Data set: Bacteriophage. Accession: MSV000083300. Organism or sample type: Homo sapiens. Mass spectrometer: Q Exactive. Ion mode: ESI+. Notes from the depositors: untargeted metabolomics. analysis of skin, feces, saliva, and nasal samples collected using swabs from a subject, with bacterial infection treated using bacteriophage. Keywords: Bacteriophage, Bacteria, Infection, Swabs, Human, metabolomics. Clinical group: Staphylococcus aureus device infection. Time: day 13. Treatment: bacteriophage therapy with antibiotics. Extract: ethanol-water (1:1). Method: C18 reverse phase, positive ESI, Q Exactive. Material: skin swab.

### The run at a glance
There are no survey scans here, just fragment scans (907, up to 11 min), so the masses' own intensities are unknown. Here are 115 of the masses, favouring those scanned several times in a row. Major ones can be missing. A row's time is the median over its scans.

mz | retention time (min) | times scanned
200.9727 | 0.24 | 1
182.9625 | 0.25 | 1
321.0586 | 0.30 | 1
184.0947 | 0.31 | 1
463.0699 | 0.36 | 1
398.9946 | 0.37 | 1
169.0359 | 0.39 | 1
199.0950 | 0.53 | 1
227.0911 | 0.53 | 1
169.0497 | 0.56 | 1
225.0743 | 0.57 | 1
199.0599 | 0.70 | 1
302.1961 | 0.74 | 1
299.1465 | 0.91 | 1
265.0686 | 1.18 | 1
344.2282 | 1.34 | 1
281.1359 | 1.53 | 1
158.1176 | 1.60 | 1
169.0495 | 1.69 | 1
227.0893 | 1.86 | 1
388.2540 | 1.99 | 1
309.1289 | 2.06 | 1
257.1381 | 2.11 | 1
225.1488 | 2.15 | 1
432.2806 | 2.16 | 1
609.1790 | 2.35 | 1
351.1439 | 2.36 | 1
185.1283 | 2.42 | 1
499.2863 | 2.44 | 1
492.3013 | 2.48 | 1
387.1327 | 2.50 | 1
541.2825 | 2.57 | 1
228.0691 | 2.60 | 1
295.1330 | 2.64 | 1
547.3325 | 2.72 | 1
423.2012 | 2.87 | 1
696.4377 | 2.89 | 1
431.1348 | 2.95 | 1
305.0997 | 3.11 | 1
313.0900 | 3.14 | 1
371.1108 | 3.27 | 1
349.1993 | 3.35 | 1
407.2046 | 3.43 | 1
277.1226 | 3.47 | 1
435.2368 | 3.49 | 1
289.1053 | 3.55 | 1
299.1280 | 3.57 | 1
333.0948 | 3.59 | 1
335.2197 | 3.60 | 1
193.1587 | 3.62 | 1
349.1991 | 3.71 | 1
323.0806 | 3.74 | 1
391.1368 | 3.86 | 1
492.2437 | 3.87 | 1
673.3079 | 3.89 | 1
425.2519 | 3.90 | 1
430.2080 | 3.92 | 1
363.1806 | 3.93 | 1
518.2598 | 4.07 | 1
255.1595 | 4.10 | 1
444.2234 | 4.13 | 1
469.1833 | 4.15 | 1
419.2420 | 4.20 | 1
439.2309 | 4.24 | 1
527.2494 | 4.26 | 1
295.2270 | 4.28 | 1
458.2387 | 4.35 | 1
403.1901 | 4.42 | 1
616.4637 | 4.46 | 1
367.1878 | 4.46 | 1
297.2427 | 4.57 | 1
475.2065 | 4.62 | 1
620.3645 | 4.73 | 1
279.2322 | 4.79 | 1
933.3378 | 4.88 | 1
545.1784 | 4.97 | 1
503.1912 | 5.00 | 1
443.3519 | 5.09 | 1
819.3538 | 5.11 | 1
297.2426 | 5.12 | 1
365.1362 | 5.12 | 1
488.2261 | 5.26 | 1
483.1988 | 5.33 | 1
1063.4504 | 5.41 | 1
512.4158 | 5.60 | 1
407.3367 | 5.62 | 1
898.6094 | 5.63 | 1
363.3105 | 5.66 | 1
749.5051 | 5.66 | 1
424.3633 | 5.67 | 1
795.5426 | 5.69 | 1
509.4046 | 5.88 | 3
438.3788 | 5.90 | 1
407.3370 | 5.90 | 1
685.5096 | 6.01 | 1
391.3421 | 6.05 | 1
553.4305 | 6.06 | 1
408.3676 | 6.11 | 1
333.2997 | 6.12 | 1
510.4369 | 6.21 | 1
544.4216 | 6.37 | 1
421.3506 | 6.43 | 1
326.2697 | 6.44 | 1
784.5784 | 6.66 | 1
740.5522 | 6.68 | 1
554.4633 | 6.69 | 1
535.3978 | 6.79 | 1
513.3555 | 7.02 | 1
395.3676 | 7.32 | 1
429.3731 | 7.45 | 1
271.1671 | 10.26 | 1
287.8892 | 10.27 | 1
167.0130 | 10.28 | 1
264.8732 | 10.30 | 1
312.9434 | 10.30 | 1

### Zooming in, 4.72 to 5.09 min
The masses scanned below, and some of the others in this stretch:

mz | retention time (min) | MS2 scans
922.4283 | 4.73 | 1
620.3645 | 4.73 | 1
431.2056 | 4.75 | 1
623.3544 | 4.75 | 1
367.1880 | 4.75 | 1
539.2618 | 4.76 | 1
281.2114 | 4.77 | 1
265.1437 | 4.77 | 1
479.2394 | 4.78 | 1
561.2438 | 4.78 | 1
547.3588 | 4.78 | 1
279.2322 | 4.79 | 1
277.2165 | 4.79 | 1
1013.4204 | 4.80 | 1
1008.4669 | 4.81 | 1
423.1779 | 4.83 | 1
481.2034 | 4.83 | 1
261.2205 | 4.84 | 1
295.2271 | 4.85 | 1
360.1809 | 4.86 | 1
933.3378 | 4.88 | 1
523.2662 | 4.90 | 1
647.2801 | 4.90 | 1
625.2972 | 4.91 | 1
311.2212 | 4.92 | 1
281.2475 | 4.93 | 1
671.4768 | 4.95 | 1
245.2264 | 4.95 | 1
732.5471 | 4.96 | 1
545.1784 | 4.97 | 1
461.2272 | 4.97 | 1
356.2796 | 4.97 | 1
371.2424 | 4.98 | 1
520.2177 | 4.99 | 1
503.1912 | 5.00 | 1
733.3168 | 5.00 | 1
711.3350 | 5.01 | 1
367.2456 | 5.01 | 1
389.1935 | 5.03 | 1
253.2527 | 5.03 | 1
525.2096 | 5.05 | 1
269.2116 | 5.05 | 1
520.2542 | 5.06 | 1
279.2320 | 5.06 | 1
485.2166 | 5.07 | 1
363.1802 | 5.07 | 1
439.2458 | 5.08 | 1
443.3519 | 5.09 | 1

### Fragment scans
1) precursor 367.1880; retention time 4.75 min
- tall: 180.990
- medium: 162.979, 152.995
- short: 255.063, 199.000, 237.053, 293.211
Likely formula C16H31O7P ([M+H]+, ion C16H32O7P+). (p = 0.94). Likely class: Organic phosphonic acids and derivatives.
Fragment ions:
  152.995 C3H6O5P+
  162.979 C4H4O5P+
  180.990 C4H6O6P+
  199.000 C4H8O7P+
  237.053 C8H14O6P+
  255.063 C8H16O7P+
Possible structures for C16H31O7P [M+H]+ (probability):
  CCCCOC(=O)CC(C(=O)O)P(=O)(OCCCC)OCCCC (in silico): 7%
  CCCCOC(=O)CC(C(=O)OCCCC)P(=O)(OCC)OCC (in silico): 5%
  something else: 88%

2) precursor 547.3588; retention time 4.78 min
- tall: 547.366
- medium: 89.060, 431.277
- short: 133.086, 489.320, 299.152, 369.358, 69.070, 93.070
Low-mass fragments fit 133.086 C6H13O3+, 93.070 C7H9+, 89.060 C4H9O2+, 69.070 C5H9+. No formula scored well. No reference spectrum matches.

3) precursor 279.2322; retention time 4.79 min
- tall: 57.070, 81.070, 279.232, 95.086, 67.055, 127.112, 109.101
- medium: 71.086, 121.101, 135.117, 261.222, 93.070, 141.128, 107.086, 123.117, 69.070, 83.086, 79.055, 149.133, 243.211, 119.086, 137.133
Composition C18H31O2+; not identified further. (p = 1.00).
Fragment ions:
  57.070 C4H9+
  67.055 C5H7+
  69.070 C5H9+
  71.086 C5H11+
  79.055 C6H7+
  81.070 C6H9+
  83.086 C6H11+
  93.070 C7H9+
  95.086 C7H11+
  107.086 C8H11+
  109.101 C8H13+
  119.086 C9H11+
  121.101 C9H13+
  123.117 C9H15+
  127.112 C8H15O+
  135.117 C10H15+
  137.133 C10H17+
  141.128 C9H17O+
  149.133 C11H17+
  243.211 C18H27+
  261.222 C18H29O+
  279.232 C18H31O2+ (precursor)

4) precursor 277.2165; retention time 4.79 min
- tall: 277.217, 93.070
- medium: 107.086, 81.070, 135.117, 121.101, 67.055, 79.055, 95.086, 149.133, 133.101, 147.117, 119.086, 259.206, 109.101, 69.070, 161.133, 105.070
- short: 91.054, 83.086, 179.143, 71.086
Composition C18H29O2+; not identified further. (p = 1.00).
Fragment ions:
  67.055 C5H7+
  69.070 C5H9+
  71.086 C5H11+
  79.055 C6H7+
  81.070 C6H9+
  83.086 C6H11+
  91.054 C7H7+
  93.070 C7H9+
  95.086 C7H11+
  105.070 C8H9+
  107.086 C8H11+
  109.101 C8H13+
  119.086 C9H11+
  121.101 C9H13+
  133.101 C10H13+
  135.117 C10H15+
  147.117 C11H15+
  149.133 C11H17+
  161.133 C12H17+
  179.143 C12H19O+
  259.206 C18H27O+
  277.217 C18H29O2+ (precursor)

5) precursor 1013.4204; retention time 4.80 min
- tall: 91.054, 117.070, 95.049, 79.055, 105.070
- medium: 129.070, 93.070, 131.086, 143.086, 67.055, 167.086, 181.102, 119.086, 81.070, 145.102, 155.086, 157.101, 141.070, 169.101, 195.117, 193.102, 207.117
Low-mass fragments fit 169.101 C13H13+, 157.101 C12H13+, 155.086 C12H11+, 145.102 C11H13+, 143.086 C11H11+, 141.070 C11H9+, 131.086 C10H11+, 129.070 C10H9+, 119.086 C9H11+, 117.070 C9H9+, 105.070 C8H9+, 95.049 C6H7O+, 93.070 C7H9+, 91.054 C7H7+, 81.070 C6H9+, 79.055 C6H7+, 67.055 C5H7+. No formula scored well. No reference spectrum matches.

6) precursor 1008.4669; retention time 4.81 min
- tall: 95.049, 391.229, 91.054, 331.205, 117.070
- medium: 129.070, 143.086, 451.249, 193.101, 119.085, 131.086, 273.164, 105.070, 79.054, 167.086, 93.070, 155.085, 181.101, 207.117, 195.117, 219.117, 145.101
Low-mass fragments fit 155.085 C12H11+, 145.101 C11H13+, 143.086 C11H11+, 131.086 C10H11+, 129.070 C10H9+, 119.085 C9H11+, 117.070 C9H9+, 105.070 C8H9+, 95.049 C6H7O+, 93.070 C7H9+, 91.054 C7H7+, 79.054 C6H7+. No formula scored well. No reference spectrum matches.

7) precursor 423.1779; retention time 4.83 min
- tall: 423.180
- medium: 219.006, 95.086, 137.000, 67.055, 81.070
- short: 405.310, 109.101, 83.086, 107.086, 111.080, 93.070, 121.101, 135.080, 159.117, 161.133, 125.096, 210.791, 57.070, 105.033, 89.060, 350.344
Tentative composition C23H28NaO6+. (p = 0.79).
Fragment ions:
  57.070 C4H9+
  67.055 C5H7+
  81.070 C6H9+
  83.086 C6H11+
  93.070 C7H9+
  95.086 C7H11+
  105.033 C7H5O+
  107.086 C8H11+
  109.101 C8H13+
  111.080 C7H11O+
  121.101 C9H13+
  125.096 C8H13O+
  135.080 C9H11O+
  159.117 C12H15+
  161.133 C12H17+
  423.180 C23H28NaO6+ (precursor)

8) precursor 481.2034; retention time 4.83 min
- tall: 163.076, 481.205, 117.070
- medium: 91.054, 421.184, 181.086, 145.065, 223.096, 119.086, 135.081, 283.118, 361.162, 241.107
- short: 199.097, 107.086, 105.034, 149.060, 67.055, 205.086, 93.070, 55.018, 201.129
Precursor loses C2H4O2 to 421.184. Candidate ion formulas, none certain: C19H33N2O12+ 0.85. Top candidate: [M+H]+ of C19H32N2O12. Assuming C19H33N2O12+: assigned ions: 421.184 C17H29N2O10+, 361.162 C15H25N2O8+, 283.118 C14H19O6+, 241.107 C12H17O5+, 223.096 C12H15O4+, 205.086 C12H13O3+, 199.097 C10H15O4+, 181.086 C10H13O3+, 163.076 C10H11O2+, 149.060 C9H9O2+, 145.065 C10H9O+, 135.081 C9H11O+, 119.086 C9H11+, 117.070 C9H9+, 107.086 C8H11+, 105.034 C7H5O+, 93.070 C7H9+, 91.054 C7H7+, 67.055 C5H7+, 55.018 C3H3O+. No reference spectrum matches.

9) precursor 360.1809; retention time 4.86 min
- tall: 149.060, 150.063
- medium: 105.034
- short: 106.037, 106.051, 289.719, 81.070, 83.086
Tentative composition C20H26NO5+. (p = 0.53).
Fragment ions:
  81.070 C6H9+
  83.086 C6H11+
  105.034 C7H5O+
  106.051 C3H8NO3+
  149.060 C9H9O2+

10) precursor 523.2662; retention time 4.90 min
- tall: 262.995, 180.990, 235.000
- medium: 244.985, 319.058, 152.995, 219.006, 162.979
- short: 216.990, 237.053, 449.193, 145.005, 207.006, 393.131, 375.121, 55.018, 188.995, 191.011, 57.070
Tentative composition C24H44O10P+. (p = 0.57).
Fragment ions:
  55.018 C3H3O+
  57.070 C4H9+
  145.005 C5H6O3P+
  152.995 C3H6O5P+
  162.979 C4H4O5P+
  180.990 C4H6O6P+
  188.995 C6H6O5P+
  191.011 C6H8O5P+
  207.006 C6H8O6P+
  216.990 C7H6O6P+
  219.006 C7H8O6P+
  235.000 C7H8O7P+
  237.053 C8H14O6P+
  244.985 C8H6O7P+
  262.995 C8H8O8P+
  393.131 C16H26O9P+
  449.193 C20H34O9P+
Possible structures for C24H43O10P [M+H]+ (probability):
  CCCCOC(=O)CC(C(=O)OCCCC)P(=O)(O)C(CC(=O)OCCCC)C(=O)OCCCC (in silico): 22%
  something else: 78%

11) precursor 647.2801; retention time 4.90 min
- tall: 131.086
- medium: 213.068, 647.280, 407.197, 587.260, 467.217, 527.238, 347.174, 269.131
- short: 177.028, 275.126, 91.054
Precursor loses C2H4O2 to 587.260, C6H12O6 to 467.217. Low-mass fragments fit 131.086 C10H11+. Candidate ion formulas, none certain: C28H49NaO13P+ 0.08. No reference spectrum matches.

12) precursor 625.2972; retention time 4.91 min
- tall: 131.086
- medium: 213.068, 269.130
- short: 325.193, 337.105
Low-mass fragments fit 131.086 C10H11+. Candidate ion formulas, none certain: C33H46NaO10+ 0.21. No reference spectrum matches.

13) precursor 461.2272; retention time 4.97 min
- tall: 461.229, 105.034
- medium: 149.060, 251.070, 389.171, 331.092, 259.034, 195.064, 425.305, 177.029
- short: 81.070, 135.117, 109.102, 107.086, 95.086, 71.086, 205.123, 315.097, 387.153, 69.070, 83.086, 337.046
Tentative composition C20H39NaO8P+. This ion alone may not settle the call. (p = 0.53).
Fragment ions:
  69.070 C5H9+
  71.086 C5H11+
  81.070 C6H9+
  83.086 C6H11+
  95.086 C7H11+
  105.034 C7H5O+
  107.086 C8H11+
  109.102 C8H13+
  135.117 C10H15+
  149.060 C9H9O2+
  177.029 C4H11NaO4P+
  195.064 C8H12NaO4+
  205.123 C13H17O2+
  259.034 C8H13NaO6P+
  315.097 C12H21NaO6P+
  331.092 C12H21NaO7P+
  389.171 C16H31NaO7P+
  461.229 C20H39NaO8P+ (precursor)

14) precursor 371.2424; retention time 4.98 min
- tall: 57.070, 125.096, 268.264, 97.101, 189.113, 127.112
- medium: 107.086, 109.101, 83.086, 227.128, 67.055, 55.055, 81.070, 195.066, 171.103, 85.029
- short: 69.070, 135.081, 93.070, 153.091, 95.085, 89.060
Tentative composition C20H35O6+. (p = 0.88).
Fragment ions:
  55.055 C4H7+
  57.070 C4H9+
  67.055 C5H7+
  69.070 C5H9+
  81.070 C6H9+
  83.086 C6H11+
  85.029 C4H5O2+
  89.060 C4H9O2+
  93.070 C7H9+
  95.085 C7H11+
  97.101 C7H13+
  107.086 C8H11+
  109.101 C8H13+
  125.096 C8H13O+
  127.112 C8H15O+
  135.081 C9H11O+
  153.091 C9H13O2+
  171.103 C9H15O3+
  189.113 C9H17O4+
  195.066 C10H11O4+
  227.128 C12H19O4+

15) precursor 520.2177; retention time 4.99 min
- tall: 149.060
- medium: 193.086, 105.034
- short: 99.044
Likely formula C26H30O10 ([M+NH4]+, ion C26H34NO10+). (p = 0.97). Likely class: Benzene and substituted derivatives.
Fragment ions:
  99.044 C5H7O2+
  105.034 C7H5O+
  149.060 C9H9O2+
  193.086 C11H13O3+
Possible structures for C26H30O10 [M+NH4]+ (probability):
  O=C(CCC(=O)OCCOCCOC(=O)c1ccccc1)OCCOCCOC(=O)c1ccccc1 (in silico): 23%
  something else: 77%

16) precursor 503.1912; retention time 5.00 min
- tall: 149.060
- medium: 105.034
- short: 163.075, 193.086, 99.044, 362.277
Elutes with scan 15, and together they fit one molecule, C26H30O10, as [M+NH4]+ there and [M+H]+ here. That would make the ion C26H31O10+.
Fragment ions:
  99.044 C5H7O2+
  105.034 C7H5O+
  149.060 C9H9O2+
  163.075 C10H11O2+
  193.086 C11H13O3+
Possible structures for C26H30O10 [M+H]+ (probability):
  O=C(CCC(=O)OCCOCCOC(=O)c1ccccc1)OCCOCCOC(=O)c1ccccc1 (in silico): 16%
  something else: 84%

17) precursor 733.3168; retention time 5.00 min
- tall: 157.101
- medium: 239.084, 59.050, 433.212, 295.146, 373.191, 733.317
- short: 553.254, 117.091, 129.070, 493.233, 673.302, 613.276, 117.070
Low-mass fragments fit 157.101 C12H13+, 129.070 C10H9+, 117.091 C6H13O2+, 59.050 C3H7O+. No formula scored well. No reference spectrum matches.

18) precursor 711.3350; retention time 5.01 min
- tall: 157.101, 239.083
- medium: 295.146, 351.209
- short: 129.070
Low-mass fragments fit 157.101 C12H13+, 129.070 C10H9+. Candidate ion formulas, none certain: C32H56O15P+ 0.28. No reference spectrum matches.

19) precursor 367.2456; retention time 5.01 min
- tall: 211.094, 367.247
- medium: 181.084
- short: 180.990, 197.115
Likely formula C19H36O5 ([M+Na]+, ion C19H36NaO5+). (p = 0.97).
Fragment ions:
  181.084 C8H14NaO3+
  197.115 C9H18NaO3+
  211.094 C9H16NaO4+
  367.247 C19H36NaO5+ (precursor)
Possible structures for C19H36O5 [M+Na]+ (probability):
  bempedoic acid, CC(C)(CCCCCC(O)CCCCCC(C)(C)C(=O)O)C(=O)O: 14%
  CCCCCCCCCC1OOC(CCCCCCCC(=O)O)O1 (in silico): 10%
  something else: 76%

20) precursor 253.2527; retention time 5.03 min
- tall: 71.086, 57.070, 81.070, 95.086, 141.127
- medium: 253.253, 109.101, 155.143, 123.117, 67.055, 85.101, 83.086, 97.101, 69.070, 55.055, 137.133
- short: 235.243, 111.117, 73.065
Composition C17H33O+; not identified further. (p = 1.00).
Fragment ions:
  55.055 C4H7+
  57.070 C4H9+
  67.055 C5H7+
  69.070 C5H9+
  71.086 C5H11+
  73.065 C4H9O+
  81.070 C6H9+
  83.086 C6H11+
  85.101 C6H13+
  95.086 C7H11+
  97.101 C7H13+
  109.101 C8H13+
  111.117 C8H15+
  123.117 C9H15+
  137.133 C10H17+
  141.127 C9H17O+
  155.143 C10H19O+
  235.243 C17H31+
  253.253 C17H33O+ (precursor)

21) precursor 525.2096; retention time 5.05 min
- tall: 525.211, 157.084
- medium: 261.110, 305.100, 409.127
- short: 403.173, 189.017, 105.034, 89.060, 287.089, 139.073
Likely formula C27H34O9 ([M+Na]+, ion C27H34NaO9+). (p = 0.99). Likely class: Benzene and substituted derivatives.
Fragment ions:
  89.060 C4H9O2+
  105.034 C7H5O+
  139.073 C6H12NaO2+
  157.084 C6H14NaO3+
  189.017 C8H6NaO4+
  261.110 C13H18NaO4+
  287.089 C14H16NaO5+
  305.100 C14H18NaO6+
  403.173 C20H28NaO7+
  409.127 C21H22NaO7+
  525.211 C27H34NaO9+ (precursor)

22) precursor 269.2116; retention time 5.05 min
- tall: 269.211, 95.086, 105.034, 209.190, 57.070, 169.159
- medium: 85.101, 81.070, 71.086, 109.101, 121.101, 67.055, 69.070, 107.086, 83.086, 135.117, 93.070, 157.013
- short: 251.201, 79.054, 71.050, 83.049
Composition C16H29O3+; not identified further. (p = 0.99).
Fragment ions:
  57.070 C4H9+
  67.055 C5H7+
  69.070 C5H9+
  71.050 C4H7O+
  71.086 C5H11+
  79.054 C6H7+
  81.070 C6H9+
  83.049 C5H7O+
  83.086 C6H11+
  85.101 C6H13+
  93.070 C7H9+
  95.086 C7H11+
  105.034 C7H5O+
  107.086 C8H11+
  109.101 C8H13+
  121.101 C9H13+
  135.117 C10H15+
  169.159 C11H21O+
  209.190 C14H25O+
  251.201 C16H27O2+
  269.211 C16H29O3+ (precursor)

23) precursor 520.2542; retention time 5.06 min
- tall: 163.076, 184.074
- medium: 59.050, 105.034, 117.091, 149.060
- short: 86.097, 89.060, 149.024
Appears at about the same time as scan 21, and together they fit one molecule, C27H34O9, as [M+Na]+ there and [M+NH4]+ here. Going by this scan only: Candidate ion formulas, none certain: C27H38NO9+ 0.87. Assuming C27H38NO9+: assigned ions: 163.076 C10H11O2+, 149.060 C9H9O2+, 149.024 C8H5O3+, 117.091 C6H13O2+, 105.034 C7H5O+, 89.060 C4H9O2+, 59.050 C3H7O+. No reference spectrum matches.

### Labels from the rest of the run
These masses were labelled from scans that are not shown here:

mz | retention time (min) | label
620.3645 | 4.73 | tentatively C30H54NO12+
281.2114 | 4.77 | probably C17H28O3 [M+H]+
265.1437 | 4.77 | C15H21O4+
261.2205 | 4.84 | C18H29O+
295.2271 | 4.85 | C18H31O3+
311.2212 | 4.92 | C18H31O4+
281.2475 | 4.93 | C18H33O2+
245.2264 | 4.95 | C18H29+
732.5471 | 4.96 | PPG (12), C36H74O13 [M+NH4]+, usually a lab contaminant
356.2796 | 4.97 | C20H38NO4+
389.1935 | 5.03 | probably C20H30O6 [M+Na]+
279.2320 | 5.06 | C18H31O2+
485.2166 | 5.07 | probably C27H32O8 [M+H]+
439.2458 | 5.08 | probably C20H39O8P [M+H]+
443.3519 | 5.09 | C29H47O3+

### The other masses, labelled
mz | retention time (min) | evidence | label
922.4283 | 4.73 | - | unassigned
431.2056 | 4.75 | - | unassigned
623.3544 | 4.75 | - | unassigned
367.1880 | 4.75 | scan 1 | probably C16H31O7P [M+H]+
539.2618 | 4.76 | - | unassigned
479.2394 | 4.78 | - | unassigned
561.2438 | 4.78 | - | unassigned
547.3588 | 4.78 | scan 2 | unassigned
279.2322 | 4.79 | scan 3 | C18H31O2+
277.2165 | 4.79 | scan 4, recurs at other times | C18H29O2+ (perhaps background, or a peak's tail)
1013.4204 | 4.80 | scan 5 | unassigned
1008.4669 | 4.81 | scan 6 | unassigned
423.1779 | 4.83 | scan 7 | tentatively C23H28NaO6+
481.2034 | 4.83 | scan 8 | unassigned
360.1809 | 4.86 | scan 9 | tentatively C20H26NO5+
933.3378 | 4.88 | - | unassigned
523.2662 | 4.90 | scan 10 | tentatively C24H44O10P+
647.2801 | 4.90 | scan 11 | unassigned
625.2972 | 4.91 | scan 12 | unassigned
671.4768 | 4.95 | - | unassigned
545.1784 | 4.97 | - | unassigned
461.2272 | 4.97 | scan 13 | tentatively C20H39NaO8P+
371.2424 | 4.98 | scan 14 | tentatively C20H35O6+
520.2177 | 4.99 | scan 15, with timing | probably [M+NH4]+ of the molecule that gives 503.1912 (C26H30O10)
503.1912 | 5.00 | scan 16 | probably C26H30O10 [M+H]+
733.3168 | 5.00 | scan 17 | unassigned
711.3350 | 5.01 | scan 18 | unassigned
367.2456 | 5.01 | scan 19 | probably C19H36O5 [M+Na]+
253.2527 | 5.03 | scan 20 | C17H33O+
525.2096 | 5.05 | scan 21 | probably C27H34O9 [M+Na]+
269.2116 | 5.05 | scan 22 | C16H29O3+
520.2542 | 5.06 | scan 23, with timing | probably [M+NH4]+ of the molecule that gives 525.2096 (C27H34O9)
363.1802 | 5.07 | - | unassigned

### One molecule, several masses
- At 5.00 min, 2 masses probably come from one molecule, C26H30O10: 503.1912 [M+H]+ and 520.2177 [M+NH4]+.
- At 5.05 min, 2 masses probably come from one molecule, C27H34O9: 525.2096 [M+Na]+ and 520.2542 [M+NH4]+.